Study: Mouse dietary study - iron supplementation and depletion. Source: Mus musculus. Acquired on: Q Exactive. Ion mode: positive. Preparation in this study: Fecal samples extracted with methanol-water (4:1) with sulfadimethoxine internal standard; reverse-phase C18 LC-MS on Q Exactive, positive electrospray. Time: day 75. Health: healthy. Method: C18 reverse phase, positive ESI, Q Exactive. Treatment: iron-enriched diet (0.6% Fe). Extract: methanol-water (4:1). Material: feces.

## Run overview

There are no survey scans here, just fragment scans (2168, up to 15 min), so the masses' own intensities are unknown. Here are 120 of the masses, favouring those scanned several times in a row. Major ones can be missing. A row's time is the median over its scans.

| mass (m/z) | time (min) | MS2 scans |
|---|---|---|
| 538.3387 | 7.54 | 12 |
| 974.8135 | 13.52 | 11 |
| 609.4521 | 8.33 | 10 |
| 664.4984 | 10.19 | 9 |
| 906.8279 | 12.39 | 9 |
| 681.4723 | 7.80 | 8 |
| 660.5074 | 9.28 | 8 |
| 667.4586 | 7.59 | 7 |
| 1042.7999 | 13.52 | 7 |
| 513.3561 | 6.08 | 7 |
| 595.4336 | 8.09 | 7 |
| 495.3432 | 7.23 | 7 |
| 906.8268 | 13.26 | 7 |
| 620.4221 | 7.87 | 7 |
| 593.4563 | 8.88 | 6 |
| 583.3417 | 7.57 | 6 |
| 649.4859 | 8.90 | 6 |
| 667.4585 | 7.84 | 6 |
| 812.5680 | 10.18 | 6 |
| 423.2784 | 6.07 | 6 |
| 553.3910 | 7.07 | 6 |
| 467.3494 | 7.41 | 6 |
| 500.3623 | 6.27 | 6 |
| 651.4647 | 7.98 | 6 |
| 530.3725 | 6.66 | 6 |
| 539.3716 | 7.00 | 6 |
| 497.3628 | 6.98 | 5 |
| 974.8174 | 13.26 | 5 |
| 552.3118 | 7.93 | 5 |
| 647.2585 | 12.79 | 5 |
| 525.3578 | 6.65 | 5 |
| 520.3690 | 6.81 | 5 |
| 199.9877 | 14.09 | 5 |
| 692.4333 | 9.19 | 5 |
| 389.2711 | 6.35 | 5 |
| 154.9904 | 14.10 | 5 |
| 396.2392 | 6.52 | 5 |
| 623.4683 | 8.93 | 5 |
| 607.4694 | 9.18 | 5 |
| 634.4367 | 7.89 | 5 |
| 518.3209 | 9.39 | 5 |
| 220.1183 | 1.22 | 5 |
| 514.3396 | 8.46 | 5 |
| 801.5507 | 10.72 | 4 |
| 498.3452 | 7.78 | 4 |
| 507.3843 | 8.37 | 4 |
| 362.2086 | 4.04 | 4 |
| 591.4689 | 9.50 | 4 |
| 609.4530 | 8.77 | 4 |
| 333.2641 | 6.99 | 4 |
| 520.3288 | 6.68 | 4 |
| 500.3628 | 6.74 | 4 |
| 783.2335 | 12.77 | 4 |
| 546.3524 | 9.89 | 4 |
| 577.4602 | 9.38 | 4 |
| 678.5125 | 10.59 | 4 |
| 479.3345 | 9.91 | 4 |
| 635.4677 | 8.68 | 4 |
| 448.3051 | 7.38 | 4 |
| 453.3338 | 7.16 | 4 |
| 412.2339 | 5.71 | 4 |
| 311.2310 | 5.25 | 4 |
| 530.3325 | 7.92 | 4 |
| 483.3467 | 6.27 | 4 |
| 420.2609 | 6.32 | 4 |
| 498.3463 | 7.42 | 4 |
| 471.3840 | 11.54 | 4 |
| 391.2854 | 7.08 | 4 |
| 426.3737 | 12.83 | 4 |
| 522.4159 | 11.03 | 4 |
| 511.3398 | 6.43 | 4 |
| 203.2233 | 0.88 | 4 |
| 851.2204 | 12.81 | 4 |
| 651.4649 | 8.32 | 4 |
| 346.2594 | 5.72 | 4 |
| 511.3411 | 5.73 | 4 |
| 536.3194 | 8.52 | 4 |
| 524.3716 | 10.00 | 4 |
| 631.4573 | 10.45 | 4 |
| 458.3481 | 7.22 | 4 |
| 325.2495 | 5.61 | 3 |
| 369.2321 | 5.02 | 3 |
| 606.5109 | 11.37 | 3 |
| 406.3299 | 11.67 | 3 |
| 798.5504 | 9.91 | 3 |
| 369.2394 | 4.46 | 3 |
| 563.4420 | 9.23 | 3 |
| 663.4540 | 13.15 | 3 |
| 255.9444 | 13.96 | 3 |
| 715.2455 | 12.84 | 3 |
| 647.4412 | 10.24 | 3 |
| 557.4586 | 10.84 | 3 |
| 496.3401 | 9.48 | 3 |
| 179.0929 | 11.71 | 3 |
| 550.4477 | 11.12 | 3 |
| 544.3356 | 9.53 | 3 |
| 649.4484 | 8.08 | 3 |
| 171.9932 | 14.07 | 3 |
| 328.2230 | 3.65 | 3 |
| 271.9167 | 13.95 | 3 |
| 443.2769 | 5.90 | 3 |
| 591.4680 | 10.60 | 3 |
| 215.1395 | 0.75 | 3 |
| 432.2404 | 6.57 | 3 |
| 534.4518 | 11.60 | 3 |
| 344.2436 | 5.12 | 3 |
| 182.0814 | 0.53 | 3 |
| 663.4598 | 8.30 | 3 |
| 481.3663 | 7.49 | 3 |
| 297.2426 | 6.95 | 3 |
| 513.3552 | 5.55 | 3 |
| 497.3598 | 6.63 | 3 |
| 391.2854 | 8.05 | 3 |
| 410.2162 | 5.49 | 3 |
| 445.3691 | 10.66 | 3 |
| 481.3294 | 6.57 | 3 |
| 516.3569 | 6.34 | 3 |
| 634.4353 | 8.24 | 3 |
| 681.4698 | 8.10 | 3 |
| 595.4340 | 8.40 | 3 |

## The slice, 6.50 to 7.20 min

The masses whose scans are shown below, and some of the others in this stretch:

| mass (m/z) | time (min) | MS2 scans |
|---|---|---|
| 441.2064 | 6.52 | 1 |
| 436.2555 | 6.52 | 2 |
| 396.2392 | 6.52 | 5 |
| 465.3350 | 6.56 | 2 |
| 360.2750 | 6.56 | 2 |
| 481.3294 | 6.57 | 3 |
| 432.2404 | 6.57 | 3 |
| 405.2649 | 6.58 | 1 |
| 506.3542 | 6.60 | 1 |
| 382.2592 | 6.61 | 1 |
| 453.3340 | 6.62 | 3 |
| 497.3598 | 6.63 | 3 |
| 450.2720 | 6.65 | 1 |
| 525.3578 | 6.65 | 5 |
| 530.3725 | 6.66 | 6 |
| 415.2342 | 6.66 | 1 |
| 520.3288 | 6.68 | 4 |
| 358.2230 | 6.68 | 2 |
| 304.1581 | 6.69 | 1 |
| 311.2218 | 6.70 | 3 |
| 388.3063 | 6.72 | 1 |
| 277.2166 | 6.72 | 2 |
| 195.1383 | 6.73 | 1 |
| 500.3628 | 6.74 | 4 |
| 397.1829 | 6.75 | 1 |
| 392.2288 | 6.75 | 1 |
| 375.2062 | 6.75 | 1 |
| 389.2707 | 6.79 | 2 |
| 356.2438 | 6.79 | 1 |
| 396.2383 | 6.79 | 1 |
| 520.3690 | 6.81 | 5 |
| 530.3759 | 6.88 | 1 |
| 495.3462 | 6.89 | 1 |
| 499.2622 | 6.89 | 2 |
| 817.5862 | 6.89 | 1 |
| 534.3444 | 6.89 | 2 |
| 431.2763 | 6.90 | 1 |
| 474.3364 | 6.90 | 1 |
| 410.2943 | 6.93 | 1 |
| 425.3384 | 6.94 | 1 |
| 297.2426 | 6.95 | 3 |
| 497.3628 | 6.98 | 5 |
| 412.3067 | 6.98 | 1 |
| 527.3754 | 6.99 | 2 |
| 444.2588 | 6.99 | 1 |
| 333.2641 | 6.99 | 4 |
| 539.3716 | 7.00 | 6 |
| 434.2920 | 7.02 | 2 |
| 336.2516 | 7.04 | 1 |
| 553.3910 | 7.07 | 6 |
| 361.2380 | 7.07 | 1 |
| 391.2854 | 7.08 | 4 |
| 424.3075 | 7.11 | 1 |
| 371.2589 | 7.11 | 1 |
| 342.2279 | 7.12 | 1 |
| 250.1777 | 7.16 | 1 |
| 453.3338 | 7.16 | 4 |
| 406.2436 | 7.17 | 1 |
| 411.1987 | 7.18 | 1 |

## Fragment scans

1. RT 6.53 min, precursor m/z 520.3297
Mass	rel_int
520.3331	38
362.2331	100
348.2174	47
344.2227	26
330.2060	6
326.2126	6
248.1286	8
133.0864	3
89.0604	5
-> Low-mass fragments fit 89.0604 C4H9O2+. Ranked ion formulas (unconfirmed): C29H46NO7+, score 0.17.

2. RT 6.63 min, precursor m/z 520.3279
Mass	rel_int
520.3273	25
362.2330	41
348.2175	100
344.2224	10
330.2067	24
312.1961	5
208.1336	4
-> Ranked ion formulas (unconfirmed): C29H46NO7+, score 0.81.

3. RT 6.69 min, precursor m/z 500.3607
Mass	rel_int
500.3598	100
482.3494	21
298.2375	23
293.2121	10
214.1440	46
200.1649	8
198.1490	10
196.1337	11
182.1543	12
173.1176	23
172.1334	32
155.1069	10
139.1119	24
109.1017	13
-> Best ion formula, uncertain: C27H50NO7+.

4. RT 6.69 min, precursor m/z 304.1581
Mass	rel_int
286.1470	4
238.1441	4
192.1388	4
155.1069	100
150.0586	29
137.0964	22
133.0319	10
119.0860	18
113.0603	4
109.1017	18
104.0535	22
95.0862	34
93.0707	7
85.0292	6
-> C14H26NO4S+; most likely C14H25NO4S as [M+H]+. No structure assigned.
Candidates for C14H25NO4S [M+H]+, with the chance of each:
- CCCCCC(=O)CCC(=O)NC(CCSC)C(=O)O (in silico) (0.11)
- CSCCC(NC(=O)CCC(=O)CCC(C)C)C(=O)O (in silico) (0.06)
- other (0.83)

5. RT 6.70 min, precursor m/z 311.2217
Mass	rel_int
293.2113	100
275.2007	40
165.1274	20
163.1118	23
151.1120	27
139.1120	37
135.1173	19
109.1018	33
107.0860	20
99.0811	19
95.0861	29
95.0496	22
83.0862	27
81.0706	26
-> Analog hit: FA 18:2;O | [M+H]+ | delta +13.9793 | +O -H2. 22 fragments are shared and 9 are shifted. Formula C18H30O4, [M+H]+. Treat the relationship as a lead only.

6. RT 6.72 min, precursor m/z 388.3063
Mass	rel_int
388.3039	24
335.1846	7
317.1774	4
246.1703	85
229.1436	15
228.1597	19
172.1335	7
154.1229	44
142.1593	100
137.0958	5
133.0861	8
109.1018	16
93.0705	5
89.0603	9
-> Assigned ions: 246.1703 C12H24NO4+, 229.1436 C12H21O4+, 228.1597 C12H22NO3+, 154.1229 C9H16NO+, 142.1593 C9H20N+, 109.1018 C8H13+. C21H42NO5+; most likely C21H41NO5 as [M+H]+. No structure assigned.

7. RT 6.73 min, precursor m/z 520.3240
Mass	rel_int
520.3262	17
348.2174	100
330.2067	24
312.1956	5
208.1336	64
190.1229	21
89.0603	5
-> Low-mass fragments fit 89.0603 C4H9O2+. Ranked ion formulas (unconfirmed): C27H47NNaO7+, score 0.28.

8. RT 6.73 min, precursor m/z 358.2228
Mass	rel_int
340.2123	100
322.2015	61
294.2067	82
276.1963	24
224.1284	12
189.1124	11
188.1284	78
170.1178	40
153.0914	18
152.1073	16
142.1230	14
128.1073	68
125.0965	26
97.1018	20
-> Assigned product ions: 340.2123 C18H30NO5+, 294.2067 C17H28NO3+, 188.1284 C9H18NO3+, 128.1073 C7H14NO+. Ion formula C18H32NO6+; adduct and structure open.

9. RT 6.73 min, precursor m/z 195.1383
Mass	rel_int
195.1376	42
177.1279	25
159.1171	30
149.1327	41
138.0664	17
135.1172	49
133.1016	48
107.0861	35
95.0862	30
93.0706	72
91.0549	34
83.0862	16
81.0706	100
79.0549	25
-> Ion formula C12H19O2+; adduct and structure open.

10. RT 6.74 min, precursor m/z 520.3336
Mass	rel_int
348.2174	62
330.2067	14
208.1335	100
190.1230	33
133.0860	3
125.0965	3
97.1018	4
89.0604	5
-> Best ion formula, uncertain: C22H50NO12+. This spectrum alone may not be enough to confirm it.

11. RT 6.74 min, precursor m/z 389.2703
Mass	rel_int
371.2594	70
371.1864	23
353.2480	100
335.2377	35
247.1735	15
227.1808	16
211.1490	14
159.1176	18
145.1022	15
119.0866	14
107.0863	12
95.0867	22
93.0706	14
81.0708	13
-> C24H37O4+; most likely C24H40O6 as [M+H-2H2O]+. No structure assigned.
Candidates, with the chance of each:
- 3beta,7alpha,12alpha-Trihydroxychol-5-en-24-oic Acid, CC(CCC(=O)O)C1CCC2C3C(O)C=C4CC(O)CCC4(C)C3CC(O)C12C as [M+H-H2O]+ (0.11)
- CC(CCC(=O)O)C1CCC2C3C(O)C(O)C4CC(O)CCC4(C)C3CC(O)C12C as [M+H-2H2O]+ (0.05)
- CC(CCC(=O)O)C1CCC2C3C(=O)C(O)C4CC(O)CCC4(C)C3CCC12C as [M+H-H2O]+ (0.04)
- other (0.80)

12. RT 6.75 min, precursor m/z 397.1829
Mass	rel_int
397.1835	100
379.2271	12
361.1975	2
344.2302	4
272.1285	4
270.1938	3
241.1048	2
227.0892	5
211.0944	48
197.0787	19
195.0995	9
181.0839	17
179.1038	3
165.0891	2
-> Peaks explained: 241.1048 C10H18NaO5+, 227.0892 C9H16NaO5+, 211.0944 C9H16NaO4+, 197.0787 C8H14NaO4+, 195.0995 C9H16NaO3+, 181.0839 C8H14NaO3+. Best ion formula, uncertain: C18H30NaO8+.
Candidates for C18H30O8 [M+Na]+, with the chance of each:
- 9-(8-carboxyoctanoylperoxy)-9-oxononanoic acid, O=C(O)CCCCCCCC(=O)OOC(=O)CCCCCCCC(=O)O (0.05)
- CCCCCC(=O)CC=C(OO)OOC(=CCC(=O)CCCCC)OO (0.04)
- O=C(O)CCCCCCCC(=O)OCOC(=O)CCCCCCC(=O)O (in silico) (0.03)
- other (0.88)

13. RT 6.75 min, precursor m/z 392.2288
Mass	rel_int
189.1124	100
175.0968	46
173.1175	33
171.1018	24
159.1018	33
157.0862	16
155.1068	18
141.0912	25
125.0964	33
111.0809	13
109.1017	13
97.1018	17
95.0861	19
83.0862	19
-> C18H34NO8+; most likely C18H30O8 as [M+NH4]+. No structure assigned.
Candidates for C18H30O8 [M+NH4]+, with the chance of each:
- O=C(O)CCCCCCCC(=O)OCOC(=O)CCCCCCC(=O)O (in silico) (0.22)
- 9-(8-carboxyoctanoylperoxy)-9-oxononanoic acid, O=C(O)CCCCCCCC(=O)OOC(=O)CCCCCCCC(=O)O (0.06)
- other (0.72)

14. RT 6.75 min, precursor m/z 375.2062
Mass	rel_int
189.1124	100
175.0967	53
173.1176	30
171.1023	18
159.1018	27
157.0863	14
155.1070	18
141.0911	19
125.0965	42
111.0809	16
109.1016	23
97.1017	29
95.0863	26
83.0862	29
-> Low-mass fragments fit 125.0965 C8H13O+, 109.1016 C8H13+, 97.1017 C7H13+, 95.0863 C7H11+, 83.0862 C6H11+. Ranked ion formulas (unconfirmed): C16H31N4O4S+, score 0.15.

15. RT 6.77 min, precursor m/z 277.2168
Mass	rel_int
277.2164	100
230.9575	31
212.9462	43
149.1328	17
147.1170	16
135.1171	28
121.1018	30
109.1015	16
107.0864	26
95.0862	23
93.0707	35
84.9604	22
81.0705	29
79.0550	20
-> Ion formula C18H29O2+; adduct and structure open.

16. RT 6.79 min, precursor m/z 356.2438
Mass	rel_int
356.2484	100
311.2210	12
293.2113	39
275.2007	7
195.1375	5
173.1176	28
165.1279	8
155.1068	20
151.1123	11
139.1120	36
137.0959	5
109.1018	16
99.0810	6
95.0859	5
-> Low-mass fragments fit 151.1123 C10H15O+, 109.1018 C8H13+, 99.0810 C6H11O+, 95.0859 C7H11+. Ranked ion formulas (unconfirmed): C19H34NO5+, score 0.80.

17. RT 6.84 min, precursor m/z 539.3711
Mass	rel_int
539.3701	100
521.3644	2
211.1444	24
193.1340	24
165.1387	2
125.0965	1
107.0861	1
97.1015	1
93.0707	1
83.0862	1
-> Low-mass fragments fit 165.1387 C10H17N2+, 125.0965 C8H13O+. Ranked ion formulas (unconfirmed): C29H51N2O7+, score 0.57; C30H47N6O3+, score 0.22. If right, neutral C29H50N2O7, [M+H]+.

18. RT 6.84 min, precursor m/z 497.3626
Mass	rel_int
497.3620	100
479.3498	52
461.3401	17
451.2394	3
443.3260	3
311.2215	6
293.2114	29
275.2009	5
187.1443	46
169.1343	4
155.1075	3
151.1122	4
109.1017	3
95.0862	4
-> Low-mass fragments fit 169.1343 C9H17N2O+, 155.1075 C9H15O2+, 109.1017 C8H13+, 95.0862 C7H11+.

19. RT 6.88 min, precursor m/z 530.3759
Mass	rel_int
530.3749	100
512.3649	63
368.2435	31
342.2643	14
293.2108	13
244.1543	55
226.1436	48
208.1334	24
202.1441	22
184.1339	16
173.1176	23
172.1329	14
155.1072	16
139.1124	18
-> Low-mass fragments fit 155.1072 C9H15O2+, 139.1124 C9H15O+.

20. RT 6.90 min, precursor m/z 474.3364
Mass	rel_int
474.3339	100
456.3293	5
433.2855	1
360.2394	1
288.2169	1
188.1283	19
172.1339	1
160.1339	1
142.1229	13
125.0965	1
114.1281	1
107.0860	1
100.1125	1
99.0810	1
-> Low-mass fragments fit 160.1339 C8H18NO2+, 107.0860 C8H11+, 99.0810 C6H11O+. Ranked ion formulas (unconfirmed): C24H48N3O4S+, score 0.09.

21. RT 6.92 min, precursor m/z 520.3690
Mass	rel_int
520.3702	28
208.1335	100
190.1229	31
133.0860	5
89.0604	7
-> Low-mass fragments fit 89.0604 C4H9O2+. Ranked ion formulas (unconfirmed): C27H54NO6S+, score 0.09.

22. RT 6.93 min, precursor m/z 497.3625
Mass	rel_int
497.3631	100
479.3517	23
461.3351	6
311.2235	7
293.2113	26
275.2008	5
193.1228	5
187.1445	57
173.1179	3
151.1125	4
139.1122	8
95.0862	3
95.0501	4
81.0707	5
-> Assigned ions: 293.2113 C18H29O3+, 187.1445 C9H19N2O2+. Best ion formula, uncertain: C27H49N2O6+.

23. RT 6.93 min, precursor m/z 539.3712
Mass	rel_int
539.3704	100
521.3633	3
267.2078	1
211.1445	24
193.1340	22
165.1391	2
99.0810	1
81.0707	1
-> Losses from the precursor: H2O to 521.3633. Low-mass fragments fit 165.1391 C10H17N2+. Ranked ion formulas (unconfirmed): C29H51N2O7+, score 0.52; C26H55N2O7S+, score 0.08. If right, neutral C29H50N2O7, [M+H]+.

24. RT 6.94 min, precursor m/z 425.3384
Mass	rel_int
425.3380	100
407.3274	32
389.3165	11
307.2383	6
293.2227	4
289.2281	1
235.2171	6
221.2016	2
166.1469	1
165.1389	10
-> C24H45N2O4+; most likely C24H44N2O4 as [M+H]+. No structure assigned.

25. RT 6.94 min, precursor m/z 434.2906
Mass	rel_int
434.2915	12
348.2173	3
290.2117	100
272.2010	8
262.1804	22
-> Fragments: 290.2117 C18H28NO2+, 272.2010 C18H26NO+, 262.1804 C16H24NO2+. Ion formula C25H40NO5+; adduct and structure open.

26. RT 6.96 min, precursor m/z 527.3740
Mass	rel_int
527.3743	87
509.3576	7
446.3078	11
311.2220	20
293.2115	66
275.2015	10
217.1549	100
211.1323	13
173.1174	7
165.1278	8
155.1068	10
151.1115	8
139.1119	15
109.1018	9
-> Low-mass fragments fit 109.1018 C8H13+.

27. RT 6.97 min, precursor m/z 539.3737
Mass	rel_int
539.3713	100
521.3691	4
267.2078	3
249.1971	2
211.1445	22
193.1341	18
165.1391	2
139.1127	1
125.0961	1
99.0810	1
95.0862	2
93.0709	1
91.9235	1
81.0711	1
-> Low-mass fragments fit 165.1391 C10H17N2+, 99.0810 C6H11O+, 95.0862 C7H11+, 93.0709 C7H9+.

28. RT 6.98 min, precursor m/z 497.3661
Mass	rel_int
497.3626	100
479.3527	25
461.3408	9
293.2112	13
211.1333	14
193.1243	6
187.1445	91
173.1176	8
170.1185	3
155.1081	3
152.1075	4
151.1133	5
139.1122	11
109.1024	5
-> Low-mass fragments fit 139.1122 C9H15O+, 109.1024 C8H13+.

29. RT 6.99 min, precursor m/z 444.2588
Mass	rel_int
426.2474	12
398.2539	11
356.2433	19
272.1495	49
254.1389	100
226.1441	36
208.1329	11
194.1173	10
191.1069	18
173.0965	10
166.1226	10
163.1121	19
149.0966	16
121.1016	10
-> Fragment formulas: 356.2433 C19H34NO5+, 272.1495 C13H22NO5+, 254.1389 C13H20NO4+, 226.1441 C12H20NO3+, 191.1069 C12H15O2+, 163.1121 C11H15O+. C22H38NO8+; most likely C22H37NO8 as [M+H]+. No structure assigned.

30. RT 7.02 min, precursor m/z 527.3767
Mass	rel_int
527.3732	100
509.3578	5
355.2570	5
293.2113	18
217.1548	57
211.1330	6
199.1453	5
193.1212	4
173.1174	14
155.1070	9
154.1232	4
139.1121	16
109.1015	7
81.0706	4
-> Low-mass fragments fit 154.1232 C9H16NO+, 109.1015 C8H13+, 81.0706 C6H9+.

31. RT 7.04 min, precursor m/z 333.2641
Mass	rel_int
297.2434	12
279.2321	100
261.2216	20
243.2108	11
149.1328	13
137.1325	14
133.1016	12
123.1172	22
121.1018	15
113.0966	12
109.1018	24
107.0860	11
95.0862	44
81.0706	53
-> C18H37O5+; most likely C18H36O5 as [M+H]+. No structure assigned. Class: Fatty Acyls.

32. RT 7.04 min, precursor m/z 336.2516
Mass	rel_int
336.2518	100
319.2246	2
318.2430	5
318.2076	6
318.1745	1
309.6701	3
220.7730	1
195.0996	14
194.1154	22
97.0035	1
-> Losses from the precursor: H2O to 318.2430. Ranked ion formulas (unconfirmed): C18H35NNaO3+, score 0.11.

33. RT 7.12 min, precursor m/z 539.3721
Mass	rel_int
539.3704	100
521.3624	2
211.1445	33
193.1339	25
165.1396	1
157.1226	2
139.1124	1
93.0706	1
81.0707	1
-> Ranked ion formulas (unconfirmed): C29H51N2O7+, score 0.26.

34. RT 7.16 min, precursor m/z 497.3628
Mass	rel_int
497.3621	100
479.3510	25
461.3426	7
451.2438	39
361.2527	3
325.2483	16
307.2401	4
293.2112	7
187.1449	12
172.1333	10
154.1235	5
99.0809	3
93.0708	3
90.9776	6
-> Losses from the precursor: 2 H2O to 461.3426. Low-mass fragments fit 154.1235 C9H16NO+, 99.0809 C6H11O+, 93.0708 C7H9+.

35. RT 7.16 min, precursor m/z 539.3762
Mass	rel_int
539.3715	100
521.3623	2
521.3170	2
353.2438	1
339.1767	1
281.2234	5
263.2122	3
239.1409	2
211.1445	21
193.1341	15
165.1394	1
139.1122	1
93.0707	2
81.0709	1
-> Low-mass fragments fit 165.1394 C10H17N2+, 139.1122 C9H15O+, 93.0707 C7H9+, 81.0709 C6H9+.

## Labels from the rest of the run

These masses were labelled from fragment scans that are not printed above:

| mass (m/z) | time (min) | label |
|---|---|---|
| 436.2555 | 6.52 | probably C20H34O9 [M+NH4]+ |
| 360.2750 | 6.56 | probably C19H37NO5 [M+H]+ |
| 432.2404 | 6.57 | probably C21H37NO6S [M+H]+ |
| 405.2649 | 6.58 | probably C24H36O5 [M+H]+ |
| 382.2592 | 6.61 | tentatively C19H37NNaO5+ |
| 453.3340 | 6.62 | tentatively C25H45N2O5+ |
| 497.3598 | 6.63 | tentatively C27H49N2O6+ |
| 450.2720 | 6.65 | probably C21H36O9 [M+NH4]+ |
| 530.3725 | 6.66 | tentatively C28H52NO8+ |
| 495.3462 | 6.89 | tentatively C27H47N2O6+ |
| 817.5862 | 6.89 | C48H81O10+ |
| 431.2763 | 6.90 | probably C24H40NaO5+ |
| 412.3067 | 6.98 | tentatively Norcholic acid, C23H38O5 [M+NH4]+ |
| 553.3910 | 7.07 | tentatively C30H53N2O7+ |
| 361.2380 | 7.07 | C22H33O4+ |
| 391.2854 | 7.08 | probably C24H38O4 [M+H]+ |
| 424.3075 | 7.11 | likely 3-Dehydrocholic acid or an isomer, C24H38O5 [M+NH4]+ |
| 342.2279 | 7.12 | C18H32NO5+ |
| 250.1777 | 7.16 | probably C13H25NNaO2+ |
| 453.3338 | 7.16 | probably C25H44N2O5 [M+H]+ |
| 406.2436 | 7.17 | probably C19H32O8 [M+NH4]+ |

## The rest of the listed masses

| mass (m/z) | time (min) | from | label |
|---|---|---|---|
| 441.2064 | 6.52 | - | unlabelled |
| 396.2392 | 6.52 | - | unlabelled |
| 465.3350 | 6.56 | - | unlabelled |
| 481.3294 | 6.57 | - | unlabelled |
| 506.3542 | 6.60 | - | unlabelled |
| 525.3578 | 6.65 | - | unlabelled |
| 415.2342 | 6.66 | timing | probably [M+H-H2O]+ of the molecule that gives 450.2720 (C21H36O9) |
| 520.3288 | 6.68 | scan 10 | tentatively C22H50NO12+ |
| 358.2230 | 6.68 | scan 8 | C18H32NO6+ |
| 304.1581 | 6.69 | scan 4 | probably C14H25NO4S [M+H]+ |
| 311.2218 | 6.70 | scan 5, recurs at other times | probably C18H30O4 [M+H]+ (perhaps background, or a peak's tail) |
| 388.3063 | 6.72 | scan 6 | probably C21H41NO5 [M+H]+ |
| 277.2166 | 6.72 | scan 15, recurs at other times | C18H29O2+ (perhaps background, or a peak's tail) |
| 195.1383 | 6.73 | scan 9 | C12H19O2+ |
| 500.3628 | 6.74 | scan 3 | tentatively C27H50NO7+ |
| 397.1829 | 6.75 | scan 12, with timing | probably [M+Na]+ of the molecule that gives 392.2288 (C18H30O8) |
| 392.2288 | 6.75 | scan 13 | probably C18H30O8 [M+NH4]+ |
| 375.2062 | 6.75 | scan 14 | unlabelled |
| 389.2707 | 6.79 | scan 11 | probably C24H40O6 [M+H-2H2O]+ |
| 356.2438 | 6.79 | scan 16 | unlabelled |
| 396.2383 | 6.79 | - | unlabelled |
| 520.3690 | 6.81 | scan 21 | unlabelled |
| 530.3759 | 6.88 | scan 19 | unlabelled |
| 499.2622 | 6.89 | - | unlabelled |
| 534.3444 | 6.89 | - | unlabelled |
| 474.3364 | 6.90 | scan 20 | unlabelled |
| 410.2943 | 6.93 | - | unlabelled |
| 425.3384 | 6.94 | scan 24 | probably C24H44N2O4 [M+H]+ |
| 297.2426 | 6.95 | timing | probably [M+H-2H2O]+ of the molecule that gives 333.2641 (C18H36O5) |
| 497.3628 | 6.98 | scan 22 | tentatively C27H49N2O6+ |
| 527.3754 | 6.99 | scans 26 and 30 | unlabelled |
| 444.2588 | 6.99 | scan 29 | probably C22H37NO8 [M+H]+ |
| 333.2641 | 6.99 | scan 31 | probably C18H36O5 [M+H]+ |
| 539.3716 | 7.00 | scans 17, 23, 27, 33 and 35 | unlabelled |
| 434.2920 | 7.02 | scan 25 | C25H40NO5+ |
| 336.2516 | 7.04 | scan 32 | unlabelled |
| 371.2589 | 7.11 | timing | probably [M+H-2H2O]+ of the molecule that gives 424.3075 (likely 3-Dehydrocholic acid or an isomer) |
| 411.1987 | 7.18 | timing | probably [M+Na]+ of the molecule that gives 406.2436 (C19H32O8) |

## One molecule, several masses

- At 6.65 min, 2 masses probably come from one molecule, C21H36O9: 450.2720 [M+NH4]+ and 415.2342 [M+H-H2O]+.
- At 6.75 min, 2 masses probably come from one molecule, C18H30O8: 392.2288 [M+NH4]+ and 397.1829 [M+Na]+.
- At 6.99 min, 2 masses probably come from one molecule, C18H36O5: 333.2641 [M+H]+ and 297.2426 [M+H-2H2O]+.
- At 7.11 min, 2 masses probably come from one molecule, likely 3-Dehydrocholic acid or an isomer (C24H38O5): 424.3075 [M+NH4]+ and 371.2589 [M+H-2H2O]+.
- At 7.17 min, 2 masses probably come from one molecule, C19H32O8: 406.2436 [M+NH4]+ and 411.1987 [M+Na]+.